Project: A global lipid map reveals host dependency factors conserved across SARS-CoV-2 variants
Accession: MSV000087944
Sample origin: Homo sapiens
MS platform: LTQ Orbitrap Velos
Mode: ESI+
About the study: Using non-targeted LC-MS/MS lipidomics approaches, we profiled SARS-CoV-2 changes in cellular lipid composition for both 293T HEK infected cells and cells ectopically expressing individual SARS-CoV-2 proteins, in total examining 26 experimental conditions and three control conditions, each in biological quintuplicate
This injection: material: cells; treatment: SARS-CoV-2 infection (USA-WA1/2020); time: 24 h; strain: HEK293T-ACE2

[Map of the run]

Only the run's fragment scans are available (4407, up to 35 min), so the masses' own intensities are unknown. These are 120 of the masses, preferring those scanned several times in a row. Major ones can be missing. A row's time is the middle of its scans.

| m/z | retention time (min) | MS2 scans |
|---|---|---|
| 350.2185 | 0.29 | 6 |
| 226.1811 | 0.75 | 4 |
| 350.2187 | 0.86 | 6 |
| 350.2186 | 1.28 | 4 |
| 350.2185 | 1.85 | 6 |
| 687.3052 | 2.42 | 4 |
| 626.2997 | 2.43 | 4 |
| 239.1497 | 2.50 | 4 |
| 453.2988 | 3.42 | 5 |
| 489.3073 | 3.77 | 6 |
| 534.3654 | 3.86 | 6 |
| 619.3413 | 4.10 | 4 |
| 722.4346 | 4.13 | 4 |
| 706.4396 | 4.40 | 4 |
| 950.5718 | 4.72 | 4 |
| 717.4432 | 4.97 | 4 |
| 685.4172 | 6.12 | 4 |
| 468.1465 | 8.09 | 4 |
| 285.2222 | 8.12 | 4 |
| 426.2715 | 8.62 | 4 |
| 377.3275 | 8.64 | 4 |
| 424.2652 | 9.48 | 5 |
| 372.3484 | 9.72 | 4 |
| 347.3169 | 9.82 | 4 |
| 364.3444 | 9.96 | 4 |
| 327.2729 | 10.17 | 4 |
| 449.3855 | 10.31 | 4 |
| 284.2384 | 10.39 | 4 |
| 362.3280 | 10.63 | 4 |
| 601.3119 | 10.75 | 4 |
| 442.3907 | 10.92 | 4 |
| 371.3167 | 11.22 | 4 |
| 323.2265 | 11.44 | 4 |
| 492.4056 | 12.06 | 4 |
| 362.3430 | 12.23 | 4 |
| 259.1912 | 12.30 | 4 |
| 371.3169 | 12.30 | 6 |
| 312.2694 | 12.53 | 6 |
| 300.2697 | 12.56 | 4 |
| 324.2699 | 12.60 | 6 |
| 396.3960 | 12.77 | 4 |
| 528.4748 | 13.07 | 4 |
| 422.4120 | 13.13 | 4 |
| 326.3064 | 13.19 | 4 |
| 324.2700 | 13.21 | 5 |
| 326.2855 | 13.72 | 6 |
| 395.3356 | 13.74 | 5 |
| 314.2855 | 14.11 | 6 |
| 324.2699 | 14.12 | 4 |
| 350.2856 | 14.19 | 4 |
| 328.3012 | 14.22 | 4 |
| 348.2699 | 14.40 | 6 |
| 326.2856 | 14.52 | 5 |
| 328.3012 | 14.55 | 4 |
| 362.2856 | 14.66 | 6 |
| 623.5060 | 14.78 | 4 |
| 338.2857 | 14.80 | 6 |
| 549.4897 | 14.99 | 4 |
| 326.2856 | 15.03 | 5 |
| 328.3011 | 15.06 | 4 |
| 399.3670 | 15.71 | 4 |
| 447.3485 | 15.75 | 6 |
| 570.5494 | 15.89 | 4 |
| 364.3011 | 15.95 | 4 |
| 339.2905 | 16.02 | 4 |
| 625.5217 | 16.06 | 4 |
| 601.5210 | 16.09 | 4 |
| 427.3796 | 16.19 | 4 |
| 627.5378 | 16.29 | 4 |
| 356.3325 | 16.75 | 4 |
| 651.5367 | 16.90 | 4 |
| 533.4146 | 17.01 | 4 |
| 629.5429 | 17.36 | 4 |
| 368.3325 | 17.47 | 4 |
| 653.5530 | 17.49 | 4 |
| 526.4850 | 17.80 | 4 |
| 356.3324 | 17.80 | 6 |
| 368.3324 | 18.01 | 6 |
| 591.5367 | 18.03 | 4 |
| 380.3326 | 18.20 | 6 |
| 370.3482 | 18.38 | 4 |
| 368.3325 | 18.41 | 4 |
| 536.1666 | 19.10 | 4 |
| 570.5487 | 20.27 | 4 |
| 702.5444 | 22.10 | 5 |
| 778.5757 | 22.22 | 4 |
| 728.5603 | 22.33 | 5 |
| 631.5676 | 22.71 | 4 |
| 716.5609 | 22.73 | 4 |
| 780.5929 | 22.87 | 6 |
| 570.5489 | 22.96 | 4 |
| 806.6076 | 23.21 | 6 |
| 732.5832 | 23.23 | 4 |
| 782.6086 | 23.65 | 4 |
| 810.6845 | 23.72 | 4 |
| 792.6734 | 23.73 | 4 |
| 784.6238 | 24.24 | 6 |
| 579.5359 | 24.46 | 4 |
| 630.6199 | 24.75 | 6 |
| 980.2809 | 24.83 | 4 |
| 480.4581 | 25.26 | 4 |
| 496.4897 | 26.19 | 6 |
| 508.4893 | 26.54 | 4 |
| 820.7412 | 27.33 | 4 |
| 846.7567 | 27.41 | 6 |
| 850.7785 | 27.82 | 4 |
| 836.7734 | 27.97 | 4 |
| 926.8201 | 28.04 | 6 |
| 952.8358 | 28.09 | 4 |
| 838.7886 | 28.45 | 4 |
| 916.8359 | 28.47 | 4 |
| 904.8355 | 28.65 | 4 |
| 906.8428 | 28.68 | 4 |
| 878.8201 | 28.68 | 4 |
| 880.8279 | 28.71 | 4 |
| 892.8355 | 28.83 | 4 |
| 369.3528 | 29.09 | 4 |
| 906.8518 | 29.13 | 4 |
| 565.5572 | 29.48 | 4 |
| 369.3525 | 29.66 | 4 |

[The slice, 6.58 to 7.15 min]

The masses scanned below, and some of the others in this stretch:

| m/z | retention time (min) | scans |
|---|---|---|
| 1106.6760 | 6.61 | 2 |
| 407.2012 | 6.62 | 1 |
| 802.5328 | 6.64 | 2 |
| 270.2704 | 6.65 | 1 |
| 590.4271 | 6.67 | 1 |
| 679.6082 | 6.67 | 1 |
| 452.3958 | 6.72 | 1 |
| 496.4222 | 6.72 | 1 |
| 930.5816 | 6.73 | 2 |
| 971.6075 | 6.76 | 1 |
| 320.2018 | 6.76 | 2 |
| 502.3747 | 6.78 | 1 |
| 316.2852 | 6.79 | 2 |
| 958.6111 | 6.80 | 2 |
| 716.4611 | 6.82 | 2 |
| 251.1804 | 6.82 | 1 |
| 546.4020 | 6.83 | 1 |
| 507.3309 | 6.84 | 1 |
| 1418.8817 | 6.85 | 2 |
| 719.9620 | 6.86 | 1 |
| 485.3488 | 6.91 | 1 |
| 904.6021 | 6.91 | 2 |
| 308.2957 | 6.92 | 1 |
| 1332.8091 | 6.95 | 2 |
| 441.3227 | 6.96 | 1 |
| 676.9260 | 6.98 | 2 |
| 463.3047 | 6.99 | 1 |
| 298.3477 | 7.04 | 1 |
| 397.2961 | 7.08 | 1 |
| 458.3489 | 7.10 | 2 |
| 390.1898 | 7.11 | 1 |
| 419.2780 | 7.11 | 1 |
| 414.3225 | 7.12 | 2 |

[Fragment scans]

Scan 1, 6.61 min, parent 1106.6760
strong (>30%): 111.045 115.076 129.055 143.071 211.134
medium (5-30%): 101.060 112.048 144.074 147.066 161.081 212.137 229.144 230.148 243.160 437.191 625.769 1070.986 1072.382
Fragments with one fitting formula: 143.071 C7H11O3+, 129.055 C6H9O3+, 115.076 C6H11O2+, 111.045 C6H7O2+, 101.060 C5H9O2+.

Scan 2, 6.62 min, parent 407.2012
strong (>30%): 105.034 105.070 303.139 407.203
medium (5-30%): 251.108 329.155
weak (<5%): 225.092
Ion C29H27O2+, likely [M+H]+ of C29H26O2; structure open. Likely class: Benzene and substituted derivatives.

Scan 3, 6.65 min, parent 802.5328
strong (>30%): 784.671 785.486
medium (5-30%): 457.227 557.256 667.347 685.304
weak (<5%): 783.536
Tentative composition C40H77NNaO13+. Another ion of the same compound would help confirm this.

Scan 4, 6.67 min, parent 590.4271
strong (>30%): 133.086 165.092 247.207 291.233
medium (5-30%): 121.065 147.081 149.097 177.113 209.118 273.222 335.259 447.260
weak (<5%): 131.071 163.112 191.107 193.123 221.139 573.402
[M+NH4]+ of C31H56O9; a weak lead is CCCCCCCCCc1ccc(OCCOCCOCCOCCOCCOCCOCCOCCO)cc1 or something close to it.
Ranked candidates for C31H56O9 [M+NH4]+: CCCCCCCCCc1ccc(OCCOCCOCCOCCOCCOCCOCCOCCO)cc1, p=0.32; CCCCCCC(C)(C)c1ccc(OCCOCCOCCOCCOCCOCCOCCOCCO)cc1, p=0.06; CCC(C)CCC(CC)c1ccc(OCCOCCOCCOCCOCCOCCOCCOCCO)cc1, p=0.04; CCCCC(CCCC)c1ccc(OCCOCCOCCOCCOCCOCCOCCOCCO)cc1, p=0.04; CCCCCC(C)(CC)c1ccc(OCCOCCOCCOCCOCCOCCOCCOCCO)cc1, p=0.03; none of these, p=0.51

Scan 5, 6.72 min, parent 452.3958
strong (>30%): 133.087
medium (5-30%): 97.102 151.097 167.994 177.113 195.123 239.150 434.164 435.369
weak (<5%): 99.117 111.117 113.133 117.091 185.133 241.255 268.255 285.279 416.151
[M+NH4]+ of C24H50O6; a weak lead is CCCCCCCCCCCCCCOCCOCCOCCOCCOCCO or something close to it. Likely class: Organooxygen compounds.
Ranked candidates for C24H50O6 [M+NH4]+: CCCCCCCCCCCCCCOCCOCCOCCOCCOCCO, p=0.33; none of these, p=0.67

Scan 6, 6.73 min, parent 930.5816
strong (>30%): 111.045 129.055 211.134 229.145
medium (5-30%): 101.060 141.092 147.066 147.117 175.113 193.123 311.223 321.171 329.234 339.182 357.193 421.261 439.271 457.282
Ion C48H84NO16+, likely [M+NH4]+ of C48H80O16; structure open.

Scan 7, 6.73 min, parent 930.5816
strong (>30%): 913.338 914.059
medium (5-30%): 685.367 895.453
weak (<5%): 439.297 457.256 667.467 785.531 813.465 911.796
Tentative composition C48H84NO16+. This scan alone may not settle the call. Much of the strong signal is not assigned to this ion.

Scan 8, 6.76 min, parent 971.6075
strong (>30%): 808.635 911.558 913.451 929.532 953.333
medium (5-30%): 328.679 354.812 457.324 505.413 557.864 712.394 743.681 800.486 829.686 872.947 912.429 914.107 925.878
Tentative composition C50H87N2O16+. Another ion of the same compound would help confirm this.

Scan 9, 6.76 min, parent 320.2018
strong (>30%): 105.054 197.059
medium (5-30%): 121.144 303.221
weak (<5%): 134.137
Ion formula C22H26NO+; adduct and structure open. This scan alone may not settle the call. Much of the strong signal is not assigned to this ion.

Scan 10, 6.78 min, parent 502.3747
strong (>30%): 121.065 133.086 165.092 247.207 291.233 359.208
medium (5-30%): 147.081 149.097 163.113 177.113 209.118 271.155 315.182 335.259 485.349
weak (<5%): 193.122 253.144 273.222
Fragments: 359.208 C18H31O7+, 247.207 C17H27O+, 209.118 C12H17O3+, 165.092 C10H13O2+, 147.081 C10H11O+, 121.065 C8H9O+. [M+NH4]+ of C27H48O7; a weak lead is CCCCCCCCCc1ccc(OCCOCCOCCOCCOCCOCCO)cc1 or something close to it. Likely class: Benzene and substituted derivatives.
Ranked candidates for C27H48O7 [M+NH4]+: CCCCCCCCCc1ccc(OCCOCCOCCOCCOCCOCCO)cc1, p=0.37; CCCCCCC(C)(C)c1ccc(OCCOCCOCCOCCOCCOCCO)cc1, p=0.29; CCC(C)CCC(CC)c1ccc(OCCOCCOCCOCCOCCOCCO)cc1, p=0.04; none of these, p=0.30

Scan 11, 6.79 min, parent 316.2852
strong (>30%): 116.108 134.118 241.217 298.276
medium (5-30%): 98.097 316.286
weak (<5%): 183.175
Neutral losses: H2O to 298.276. [M+H]+ of C18H37NO3; probably N,N-bis(2-hydroxypropyl)dodecanamide, CCCCCCCCCCCC(=O)N(CC(C)O)CC(C)O or a near isomer. Likely class: Fatty Acyls.

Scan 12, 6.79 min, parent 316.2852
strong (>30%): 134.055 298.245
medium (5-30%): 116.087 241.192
Tentative composition C18H38NO3+. Much of the strong signal is not assigned to this ion.

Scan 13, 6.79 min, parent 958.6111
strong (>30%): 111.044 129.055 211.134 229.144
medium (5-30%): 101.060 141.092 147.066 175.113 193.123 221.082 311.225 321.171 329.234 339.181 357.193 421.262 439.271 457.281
Fragments with one fitting formula: 147.066 C6H11O4+, 141.092 C8H13O2+, 129.055 C6H9O3+, 111.044 C6H7O2+, 101.060 C5H9O2+.

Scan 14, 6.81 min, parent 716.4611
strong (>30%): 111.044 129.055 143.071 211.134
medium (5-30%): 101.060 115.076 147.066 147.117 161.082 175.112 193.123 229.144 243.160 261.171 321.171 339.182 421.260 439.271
Tentative composition C37H66NO12+.

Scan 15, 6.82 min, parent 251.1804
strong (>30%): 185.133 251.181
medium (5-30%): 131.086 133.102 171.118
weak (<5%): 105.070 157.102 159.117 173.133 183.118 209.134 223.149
Ion formula C19H23+; adduct and structure open.

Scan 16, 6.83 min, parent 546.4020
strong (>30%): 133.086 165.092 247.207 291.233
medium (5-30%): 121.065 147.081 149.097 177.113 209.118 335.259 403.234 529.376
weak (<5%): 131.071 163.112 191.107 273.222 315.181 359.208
[M+NH4]+ of C29H52O8; a weak lead is CCCCCCCCCc1ccc(OCCOCCOCCOCCOCCOCCOCCO)cc1 or something close to it.
Ranked candidates for C29H52O8 [M+NH4]+: CCCCCCCCCc1ccc(OCCOCCOCCOCCOCCOCCOCCO)cc1, p=0.21; CCCCCCC(C)(C)c1ccc(OCCOCCOCCOCCOCCOCCOCCO)cc1, p=0.17; none of these, p=0.62

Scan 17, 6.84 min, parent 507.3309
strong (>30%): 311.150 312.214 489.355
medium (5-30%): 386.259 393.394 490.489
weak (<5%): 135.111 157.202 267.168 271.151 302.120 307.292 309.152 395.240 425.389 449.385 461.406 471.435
Elutes with scan 10, and together they fit one molecule, C27H48O7, as [M+NH4]+ there and [M+Na]+ here. The ion is then C27H48NaO7+.

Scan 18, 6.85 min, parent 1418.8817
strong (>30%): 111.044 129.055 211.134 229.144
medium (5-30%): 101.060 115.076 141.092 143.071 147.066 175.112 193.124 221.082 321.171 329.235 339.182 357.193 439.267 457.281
Fragments with one fitting formula: 143.071 C7H11O3+, 141.092 C8H13O2+, 129.055 C6H9O3+, 111.044 C6H7O2+, 101.060 C5H9O2+.

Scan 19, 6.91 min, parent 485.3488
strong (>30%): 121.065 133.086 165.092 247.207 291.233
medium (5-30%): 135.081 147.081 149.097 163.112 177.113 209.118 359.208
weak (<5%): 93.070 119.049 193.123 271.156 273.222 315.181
Ion C27H49O7+, likely [M+H]+ of C27H48O7; structure open. Likely class: Phenol ethers.
Ranked candidates for C27H48O7 [M+H]+: CCCCCCCCCc1ccc(OCCOCCOCCOCCOCCOCCO)cc1, p=0.44; CCCCCCC(C)(C)c1ccc(OCCOCCOCCOCCOCCOCCO)cc1, p=0.11; CCCCCCCCCc1ccccc1OCCOCCOCCOCCOCCOCCO, p=0.09; CCC(C)CCC(CC)c1ccc(OCCOCCOCCOCCOCCOCCO)cc1, p=0.05; none of these, p=0.31

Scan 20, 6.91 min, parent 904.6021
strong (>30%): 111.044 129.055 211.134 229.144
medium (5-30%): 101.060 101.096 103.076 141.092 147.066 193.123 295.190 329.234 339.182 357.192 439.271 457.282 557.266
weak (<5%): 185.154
Fragments with one fitting formula: 147.066 C6H11O4+, 141.092 C8H13O2+, 129.055 C6H9O3+, 111.044 C6H7O2+, 101.060 C5H9O2+.

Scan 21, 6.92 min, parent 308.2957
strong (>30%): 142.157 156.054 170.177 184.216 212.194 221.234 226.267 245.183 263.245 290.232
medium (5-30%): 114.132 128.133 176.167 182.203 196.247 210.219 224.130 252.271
Tentative composition C20H38NO+. Much of the strong signal is not assigned to this ion.

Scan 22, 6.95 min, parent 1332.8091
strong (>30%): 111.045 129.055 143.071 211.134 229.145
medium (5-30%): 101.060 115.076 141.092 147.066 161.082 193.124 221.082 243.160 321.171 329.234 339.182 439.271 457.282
Fragments with one fitting formula: 143.071 C7H11O3+, 129.055 C6H9O3+, 115.076 C6H11O2+, 111.045 C6H7O2+, 101.060 C5H9O2+.

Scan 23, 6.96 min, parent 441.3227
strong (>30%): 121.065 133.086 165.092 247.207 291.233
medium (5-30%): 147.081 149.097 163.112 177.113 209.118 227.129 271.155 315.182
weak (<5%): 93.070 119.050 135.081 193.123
[M+H]+ of C25H44O6; a weak lead is CCCCCCCCCc1ccc(OCCOCCOCCOCCOCCO)cc1 or something close to it. Likely class: Phenol ethers.
Ranked candidates for C25H44O6 [M+H]+: CCCCCCCCCc1ccc(OCCOCCOCCOCCOCCO)cc1, p=0.21; CCCCCCC(C)(C)c1ccc(OCCOCCOCCOCCOCCO)cc1, p=0.09; CCC(C)CCC(CC)c1ccc(OCCOCCOCCOCCOCCO)cc1, p=0.04; none of these, p=0.66

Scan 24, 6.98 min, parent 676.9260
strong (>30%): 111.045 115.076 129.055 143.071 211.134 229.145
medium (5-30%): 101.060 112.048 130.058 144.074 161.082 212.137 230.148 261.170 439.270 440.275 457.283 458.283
Fragments with one fitting formula: 143.071 C7H11O3+, 129.055 C6H9O3+, 115.076 C6H11O2+, 111.045 C6H7O2+, 101.060 C5H9O2+.

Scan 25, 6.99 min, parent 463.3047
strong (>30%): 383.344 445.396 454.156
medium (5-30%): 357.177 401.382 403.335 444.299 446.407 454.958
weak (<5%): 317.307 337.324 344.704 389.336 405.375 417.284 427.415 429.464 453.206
Comes out with scan 23, and together they fit one molecule, C25H44O6, as [M+H]+ there and [M+Na]+ here. That would make the ion C25H44NaO6+.

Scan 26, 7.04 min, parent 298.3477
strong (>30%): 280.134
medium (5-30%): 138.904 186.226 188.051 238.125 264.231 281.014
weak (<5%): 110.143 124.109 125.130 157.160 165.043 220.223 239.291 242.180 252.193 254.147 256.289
Tentative composition C20H44N+. Much of the strong signal is not assigned to this ion.

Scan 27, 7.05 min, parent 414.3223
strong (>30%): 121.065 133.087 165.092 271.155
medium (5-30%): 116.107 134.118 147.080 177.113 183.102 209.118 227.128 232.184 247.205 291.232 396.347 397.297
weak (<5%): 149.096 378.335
Ion C23H44NO5+, likely [M+NH4]+ of C23H40O5; structure open.

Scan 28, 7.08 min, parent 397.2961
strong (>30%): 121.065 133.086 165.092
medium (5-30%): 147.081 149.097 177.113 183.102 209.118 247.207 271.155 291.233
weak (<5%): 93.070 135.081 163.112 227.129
Comes out with scan 27, and together they fit one molecule, C23H40O5, as [M+NH4]+ there and [M+H]+ here. [M+H]+ of C23H40O5; a weak lead is nonoxynol 4, CCCCCCCCCc1ccc(OCCOCCOCCOCCO)cc1 or something close to it.
Ranked candidates for C23H40O5 [M+H]+: nonoxynol 4, CCCCCCCCCc1ccc(OCCOCCOCCOCCO)cc1, p=0.08; CCCCCCC(C)(C)c1ccc(OCCOCCOCCOCCO)cc1, p=0.06; none of these, p=0.86

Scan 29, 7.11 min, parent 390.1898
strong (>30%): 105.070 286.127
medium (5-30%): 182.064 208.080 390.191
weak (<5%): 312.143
Tentative composition C25H28NOS+.

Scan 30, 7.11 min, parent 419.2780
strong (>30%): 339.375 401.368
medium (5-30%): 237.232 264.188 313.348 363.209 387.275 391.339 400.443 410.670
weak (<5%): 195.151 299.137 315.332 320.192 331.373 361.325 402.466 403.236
Elutes with scan 28, and together they fit one molecule, C23H40O5, as [M+H]+ there and [M+Na]+ here. The ion is then C23H40NaO5+.

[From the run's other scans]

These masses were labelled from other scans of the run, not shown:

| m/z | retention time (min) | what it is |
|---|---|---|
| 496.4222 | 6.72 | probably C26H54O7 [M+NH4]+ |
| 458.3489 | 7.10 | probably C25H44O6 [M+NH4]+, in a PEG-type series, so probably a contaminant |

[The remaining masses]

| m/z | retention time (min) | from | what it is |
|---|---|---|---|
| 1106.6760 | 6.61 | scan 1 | unknown |
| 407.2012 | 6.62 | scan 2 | probably C29H26O2 [M+H]+ |
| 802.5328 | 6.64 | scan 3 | tentatively C40H77NNaO13+ |
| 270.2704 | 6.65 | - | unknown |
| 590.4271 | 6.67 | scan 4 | tentatively CCCCCCCCCc1ccc(OCCOCCOCCOCCOCCOCCOCCOCCO)cc1 or an isomer, C31H56O9 [M+NH4]+, usually a lab contaminant |
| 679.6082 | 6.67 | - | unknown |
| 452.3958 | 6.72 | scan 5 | tentatively CCCCCCCCCCCCCCOCCOCCOCCOCCOCCO or an isomer, C24H50O6 [M+NH4]+, usually a lab contaminant |
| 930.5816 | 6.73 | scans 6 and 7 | probably C48H80O16 [M+NH4]+ |
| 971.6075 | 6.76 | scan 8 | tentatively C50H87N2O16+ |
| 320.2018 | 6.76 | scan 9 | probably C22H26NO+ (the spectrum may be mixed) |
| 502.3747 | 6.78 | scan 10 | tentatively CCCCCCCCCc1ccc(OCCOCCOCCOCCOCCOCCO)cc1 or an isomer, C27H48O7 [M+NH4]+, usually a lab contaminant |
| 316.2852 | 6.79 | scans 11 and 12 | likely N,N-bis(2-hydroxypropyl)dodecanamide or an isomer, C18H37NO3 [M+H]+, usually a lab contaminant |
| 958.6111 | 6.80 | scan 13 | unknown |
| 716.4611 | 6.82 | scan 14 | tentatively C37H66NO12+ |
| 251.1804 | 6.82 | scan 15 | C19H23+ |
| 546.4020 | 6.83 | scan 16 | tentatively CCCCCCCCCc1ccc(OCCOCCOCCOCCOCCOCCOCCO)cc1 or an isomer, C29H52O8 [M+NH4]+, usually a lab contaminant |
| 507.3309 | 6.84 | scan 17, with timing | probably [M+Na]+ of the molecule that gives 502.3747 (tentatively CCCCCCCCCc1ccc(OCCOCCOCCOCCOCCOCCO)cc1 or an isomer), usually a lab contaminant |
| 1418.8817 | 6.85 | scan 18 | unknown |
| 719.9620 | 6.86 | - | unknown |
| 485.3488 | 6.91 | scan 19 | probably C27H48O7 [M+H]+ |
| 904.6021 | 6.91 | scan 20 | unknown |
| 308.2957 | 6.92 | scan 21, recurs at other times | tentatively C20H38NO+ (the spectrum may be mixed) (perhaps background, or a peak's tail) |
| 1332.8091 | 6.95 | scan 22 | unknown |
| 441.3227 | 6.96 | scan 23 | tentatively CCCCCCCCCc1ccc(OCCOCCOCCOCCOCCO)cc1 or an isomer, C25H44O6 [M+H]+, usually a lab contaminant |
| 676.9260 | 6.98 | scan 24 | unknown |
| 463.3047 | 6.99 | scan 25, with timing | probably [M+Na]+ of the molecule that gives 441.3227 (tentatively CCCCCCCCCc1ccc(OCCOCCOCCOCCOCCO)cc1 or an isomer), usually a lab contaminant |
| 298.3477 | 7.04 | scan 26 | tentatively C20H44N+ (the spectrum may be mixed) |
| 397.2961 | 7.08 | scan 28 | tentatively nonoxynol 4 or an isomer, C23H40O5 [M+H]+, usually a lab contaminant |
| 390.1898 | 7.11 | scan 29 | tentatively C25H28NOS+ |
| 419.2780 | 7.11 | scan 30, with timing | probably [M+Na]+ of the molecule that gives 397.2961 (tentatively nonoxynol 4 or an isomer), usually a lab contaminant |
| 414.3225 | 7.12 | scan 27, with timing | probably [M+NH4]+ of the molecule that gives 397.2961 (tentatively nonoxynol 4 or an isomer), usually a lab contaminant |

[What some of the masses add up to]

- At 6.78 min, 2 masses probably come from one molecule, tentatively CCCCCCCCCc1ccc(OCCOCCOCCOCCOCCOCCO)cc1 or an isomer (C27H48O7), usually a lab contaminant: 502.3747 [M+NH4]+ and 507.3309 [M+Na]+.
- At 6.96 min, 2 masses probably come from one molecule, tentatively CCCCCCCCCc1ccc(OCCOCCOCCOCCOCCO)cc1 or an isomer (C25H44O6), usually a lab contaminant: 441.3227 [M+H]+ and 463.3047 [M+Na]+.
- At 7.08 min, 3 masses probably come from one molecule, tentatively nonoxynol 4 or an isomer (C23H40O5), usually a lab contaminant: 397.2961 [M+H]+, 419.2780 [M+Na]+ and 414.3225 [M+NH4]+.